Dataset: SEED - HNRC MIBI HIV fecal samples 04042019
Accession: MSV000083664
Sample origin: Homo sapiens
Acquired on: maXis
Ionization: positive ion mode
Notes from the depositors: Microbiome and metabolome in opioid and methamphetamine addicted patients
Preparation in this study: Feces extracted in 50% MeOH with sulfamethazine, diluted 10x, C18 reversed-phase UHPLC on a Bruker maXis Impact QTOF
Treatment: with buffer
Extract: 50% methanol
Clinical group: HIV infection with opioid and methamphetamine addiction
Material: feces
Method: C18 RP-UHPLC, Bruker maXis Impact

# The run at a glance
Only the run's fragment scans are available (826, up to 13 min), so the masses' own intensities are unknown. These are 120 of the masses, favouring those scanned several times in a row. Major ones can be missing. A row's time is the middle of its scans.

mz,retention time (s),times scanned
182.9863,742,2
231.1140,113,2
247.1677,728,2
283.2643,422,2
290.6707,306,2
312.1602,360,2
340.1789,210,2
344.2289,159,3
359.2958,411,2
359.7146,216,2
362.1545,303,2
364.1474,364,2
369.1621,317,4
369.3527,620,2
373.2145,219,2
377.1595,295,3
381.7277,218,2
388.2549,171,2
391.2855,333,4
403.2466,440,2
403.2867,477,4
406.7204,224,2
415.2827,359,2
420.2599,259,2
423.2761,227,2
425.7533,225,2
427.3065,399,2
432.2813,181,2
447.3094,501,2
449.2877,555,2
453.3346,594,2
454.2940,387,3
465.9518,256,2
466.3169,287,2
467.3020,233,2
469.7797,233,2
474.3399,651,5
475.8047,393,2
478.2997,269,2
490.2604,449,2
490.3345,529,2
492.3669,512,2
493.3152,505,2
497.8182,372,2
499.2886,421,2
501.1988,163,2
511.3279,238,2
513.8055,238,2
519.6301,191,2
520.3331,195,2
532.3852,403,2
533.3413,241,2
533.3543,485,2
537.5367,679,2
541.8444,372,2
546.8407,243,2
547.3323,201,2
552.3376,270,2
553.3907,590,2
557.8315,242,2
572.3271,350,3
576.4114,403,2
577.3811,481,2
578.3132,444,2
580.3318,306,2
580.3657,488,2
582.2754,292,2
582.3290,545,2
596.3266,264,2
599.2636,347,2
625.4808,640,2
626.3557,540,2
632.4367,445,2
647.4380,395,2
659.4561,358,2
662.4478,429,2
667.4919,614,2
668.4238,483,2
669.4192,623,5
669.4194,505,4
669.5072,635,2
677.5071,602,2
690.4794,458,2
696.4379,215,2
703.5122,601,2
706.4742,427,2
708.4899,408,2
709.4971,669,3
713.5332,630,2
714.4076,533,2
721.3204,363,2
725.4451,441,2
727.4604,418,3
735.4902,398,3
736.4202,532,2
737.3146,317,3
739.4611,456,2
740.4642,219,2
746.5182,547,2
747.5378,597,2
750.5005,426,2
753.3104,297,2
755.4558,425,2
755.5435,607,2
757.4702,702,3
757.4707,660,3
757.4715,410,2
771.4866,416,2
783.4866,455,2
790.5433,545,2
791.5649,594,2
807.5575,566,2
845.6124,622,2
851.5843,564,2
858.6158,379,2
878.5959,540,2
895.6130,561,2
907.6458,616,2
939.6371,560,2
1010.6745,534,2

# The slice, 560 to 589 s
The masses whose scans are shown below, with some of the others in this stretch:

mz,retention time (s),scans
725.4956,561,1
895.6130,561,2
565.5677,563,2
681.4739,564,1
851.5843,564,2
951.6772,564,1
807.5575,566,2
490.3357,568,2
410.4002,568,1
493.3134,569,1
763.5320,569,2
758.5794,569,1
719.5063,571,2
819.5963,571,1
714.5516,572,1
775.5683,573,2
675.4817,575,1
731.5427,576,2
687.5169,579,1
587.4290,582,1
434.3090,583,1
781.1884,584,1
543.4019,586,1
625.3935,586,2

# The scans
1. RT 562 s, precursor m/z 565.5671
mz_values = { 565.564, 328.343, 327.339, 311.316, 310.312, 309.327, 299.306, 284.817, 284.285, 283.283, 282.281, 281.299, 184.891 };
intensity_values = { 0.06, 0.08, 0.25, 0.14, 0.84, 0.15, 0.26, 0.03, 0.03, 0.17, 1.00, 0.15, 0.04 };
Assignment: [M+H]+ of C36H72N2O2; probably N-[2-(hexadecanoylamino)ethyl]octadecanamide, CCCCCCCCCCCCCCCCCC(=O)NCCNC(=O)CCCCCCCCCCCCCCC or a near isomer. Likely class: Fatty Acyls.
Annotated peaks:
327.339: C20H43N2O+
310.312: C20H40NO+
309.327: C20H41N2+
299.306: C18H39N2O+
282.281: C18H36NO+
281.299: C18H37N2+

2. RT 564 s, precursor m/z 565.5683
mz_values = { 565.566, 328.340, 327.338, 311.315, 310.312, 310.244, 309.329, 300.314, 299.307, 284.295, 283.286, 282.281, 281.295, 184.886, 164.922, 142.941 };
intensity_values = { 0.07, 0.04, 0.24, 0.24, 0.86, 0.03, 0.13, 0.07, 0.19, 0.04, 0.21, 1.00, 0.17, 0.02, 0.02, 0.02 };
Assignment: [M+H]+ of C36H72N2O2; probably N-[2-(hexadecanoylamino)ethyl]octadecanamide, CCCCCCCCCCCCCCCCCC(=O)NCCNC(=O)CCCCCCCCCCCCCCC or a near isomer.
Annotated peaks:
565.566: C36H73N2O2+ (precursor)
327.338: C20H43N2O+
310.312: C20H40NO+
309.329: C20H41N2+
299.307: C18H39N2O+
282.281: C18H36NO+
281.295: C18H37N2+

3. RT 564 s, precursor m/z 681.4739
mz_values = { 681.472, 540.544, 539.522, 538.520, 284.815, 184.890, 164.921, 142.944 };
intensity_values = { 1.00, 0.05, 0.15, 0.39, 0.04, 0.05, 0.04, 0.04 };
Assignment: Tentative composition C40H66NaO7+. Another ion of the same compound would help confirm this.

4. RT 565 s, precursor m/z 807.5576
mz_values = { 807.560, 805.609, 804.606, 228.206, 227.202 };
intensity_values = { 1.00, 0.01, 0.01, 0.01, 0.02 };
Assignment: Tentative composition C44H80NaO11+. Another ion of the same compound would help confirm this.

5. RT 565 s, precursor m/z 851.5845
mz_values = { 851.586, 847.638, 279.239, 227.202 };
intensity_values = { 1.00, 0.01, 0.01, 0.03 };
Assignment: [M+Na]+ of C46H84O12; a weak lead is CCCCCCCCCCCC(=O)OCCOCCOCCOCCOCCOCCOCCOCCOCCOCCOc1ccc(CCCCCCCC)cc1 or something close to it. Another ion of the same compound would help confirm this.
Annotated peaks:
851.586: C46H84NaO12+ (precursor)
227.202: C14H27O2+

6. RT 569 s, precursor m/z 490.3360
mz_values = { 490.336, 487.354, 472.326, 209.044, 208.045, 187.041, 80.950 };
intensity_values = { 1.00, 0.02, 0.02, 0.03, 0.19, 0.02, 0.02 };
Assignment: Tentative formulas, best first: C23H49NNaO8+ 0.57; C29H48NO3S+ 0.43. If right, neutral C23H49NO8, [M+Na]+. Under C23H49NNaO8+: peaks explained: 472.326 C23H47NNaO7+, 208.045 C4H11NNaO7+.

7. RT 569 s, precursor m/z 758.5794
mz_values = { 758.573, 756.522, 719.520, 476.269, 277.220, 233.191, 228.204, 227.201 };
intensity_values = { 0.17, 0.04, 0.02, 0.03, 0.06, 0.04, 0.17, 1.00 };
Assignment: [M+NH4]+ of C42H76O10; probably CCCCCCCCCCCC(=O)OCCOCCOCCOCCOCCOCCOCCOCCOc1ccc(CCCCCCCC)cc1 or a near isomer.
Annotated peaks:
277.220: C18H29O2+
227.201: C14H27O2+

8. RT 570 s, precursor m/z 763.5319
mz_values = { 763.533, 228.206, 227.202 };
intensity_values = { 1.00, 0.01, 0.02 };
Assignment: Appears at about the same time as scan 7, and together they fit one molecule, C42H76O10, as [M+NH4]+ there and [M+Na]+ here. [M+Na]+ of C42H76O10; probably CCCCCCCCCCCC(=O)OCCOCCOCCOCCOCCOCCOCCOCCOc1ccc(CCCCCCCC)cc1 or a near isomer. Likely class: Benzene and substituted derivatives. Another ion of the same compound would help confirm this.
Annotated peaks:
763.533: C42H76NaO10+ (precursor)
227.202: C14H27O2+

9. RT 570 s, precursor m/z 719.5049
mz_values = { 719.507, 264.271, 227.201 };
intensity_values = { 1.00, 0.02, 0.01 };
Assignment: Composition C40H72NaO9+; not identified further. Another ion of the same compound would help confirm this.

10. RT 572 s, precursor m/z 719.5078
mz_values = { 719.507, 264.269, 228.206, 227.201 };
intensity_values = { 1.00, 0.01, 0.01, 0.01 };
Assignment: Composition C40H72NaO9+; not identified further. Another ion of the same compound would help confirm this.

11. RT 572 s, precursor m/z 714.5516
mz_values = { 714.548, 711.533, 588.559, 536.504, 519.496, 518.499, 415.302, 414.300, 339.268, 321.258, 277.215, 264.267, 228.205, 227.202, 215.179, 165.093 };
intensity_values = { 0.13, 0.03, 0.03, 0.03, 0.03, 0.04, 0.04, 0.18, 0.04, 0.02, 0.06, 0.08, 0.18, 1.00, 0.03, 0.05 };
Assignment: [M+NH4]+ of C40H72O9; probably CCCCCCCCCCCC(=O)OCCOCCOCCOCCOCCOCCOCCOc1ccc(CCCCCCCC)cc1 or a near isomer.
Annotated peaks:
518.499: C34H64NO2+
227.202: C14H27O2+
165.093: C10H13O2+

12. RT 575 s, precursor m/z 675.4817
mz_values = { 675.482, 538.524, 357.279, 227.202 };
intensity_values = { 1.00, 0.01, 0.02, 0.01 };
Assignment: Tentative composition C38H68NaO8+.
Annotated peaks:
675.482: C38H68NaO8+ (precursor)
227.202: C14H27O2+

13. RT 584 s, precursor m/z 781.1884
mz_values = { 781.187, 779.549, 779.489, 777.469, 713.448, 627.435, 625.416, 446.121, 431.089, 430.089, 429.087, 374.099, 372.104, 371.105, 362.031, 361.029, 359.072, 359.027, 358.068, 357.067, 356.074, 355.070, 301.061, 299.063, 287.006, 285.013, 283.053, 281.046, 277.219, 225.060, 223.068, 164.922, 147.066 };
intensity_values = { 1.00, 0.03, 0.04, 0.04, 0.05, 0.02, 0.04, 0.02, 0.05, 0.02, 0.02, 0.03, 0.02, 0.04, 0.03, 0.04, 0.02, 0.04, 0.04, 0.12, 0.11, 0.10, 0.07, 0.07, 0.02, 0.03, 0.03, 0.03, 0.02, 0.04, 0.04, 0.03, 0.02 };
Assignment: Reads as siloxane background ion. This scan alone may not settle the call.

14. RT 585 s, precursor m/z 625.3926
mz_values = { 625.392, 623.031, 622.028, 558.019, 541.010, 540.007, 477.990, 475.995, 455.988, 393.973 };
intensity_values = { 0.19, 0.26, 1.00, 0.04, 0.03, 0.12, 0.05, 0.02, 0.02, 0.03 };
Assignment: Tentative composition C32H58NaO10+. Another ion of the same compound would help confirm this. Much of the strong signal is not assigned to this ion.

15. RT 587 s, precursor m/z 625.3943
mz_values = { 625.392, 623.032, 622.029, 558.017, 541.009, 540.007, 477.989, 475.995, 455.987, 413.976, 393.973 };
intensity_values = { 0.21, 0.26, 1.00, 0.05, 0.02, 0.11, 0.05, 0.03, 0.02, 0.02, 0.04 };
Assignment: Tentative composition C32H58NaO10+. Another ion of the same compound would help confirm this. Much of the strong signal is not assigned to this ion.

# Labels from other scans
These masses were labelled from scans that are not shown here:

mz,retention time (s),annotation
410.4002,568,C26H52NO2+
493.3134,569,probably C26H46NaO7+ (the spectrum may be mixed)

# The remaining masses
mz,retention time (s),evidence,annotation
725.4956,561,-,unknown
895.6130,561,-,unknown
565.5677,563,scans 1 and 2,"likely N-[2-(hexadecanoylamino)ethyl]octadecanamide or an isomer, C36H72N2O2 [M+H]+, usually a lab contaminant"
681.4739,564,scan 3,tentatively C40H66NaO7+
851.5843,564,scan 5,"tentatively CCCCCCCCCCCC(=O)OCCOCCOCCOCCOCCOCCOCCOCCOCCOCCOc1ccc(CCCCCCCC)cc1 or an isomer, C46H84O12 [M+Na]+, usually a lab contaminant"
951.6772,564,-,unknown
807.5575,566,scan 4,tentatively C44H80NaO11+
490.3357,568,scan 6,unknown
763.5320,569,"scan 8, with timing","probably [M+Na]+ of the molecule that gives 758.5794 (C42H76O10), usually a lab contaminant"
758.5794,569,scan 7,"likely CCCCCCCCCCCC(=O)OCCOCCOCCOCCOCCOCCOCCOCCOc1ccc(CCCCCCCC)cc1 or an isomer, C42H76O10 [M+NH4]+, usually a lab contaminant"
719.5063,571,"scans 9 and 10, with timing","probably [M+Na]+ of the molecule that gives 714.5516 (C40H72O9), usually a lab contaminant"
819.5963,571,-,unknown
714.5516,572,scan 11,"likely CCCCCCCCCCCC(=O)OCCOCCOCCOCCOCCOCCOCCOc1ccc(CCCCCCCC)cc1 or an isomer, C40H72O9 [M+NH4]+, usually a lab contaminant"
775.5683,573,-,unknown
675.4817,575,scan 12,tentatively C38H68NaO8+
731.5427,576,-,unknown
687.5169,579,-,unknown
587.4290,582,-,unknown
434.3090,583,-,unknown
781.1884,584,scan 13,probably a siloxane background ion
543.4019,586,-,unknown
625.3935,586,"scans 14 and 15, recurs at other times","tentatively C32H58NaO10+ (the spectrum may be mixed) (perhaps background, or a peak's tail)"

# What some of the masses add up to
- At 569 s, 2 masses probably come from one molecule, likely CCCCCCCCCCCC(=O)OCCOCCOCCOCCOCCOCCOCCOCCOc1ccc(CCCCCCCC)cc1 or an isomer (C42H76O10), usually a lab contaminant: 758.5794 [M+NH4]+ and 763.5320 [M+Na]+.
- At 572 s, 2 masses probably come from one molecule, likely CCCCCCCCCCCC(=O)OCCOCCOCCOCCOCCOCCOCCOc1ccc(CCCCCCCC)cc1 or an isomer (C40H72O9), usually a lab contaminant: 714.5516 [M+NH4]+ and 719.5063 [M+Na]+.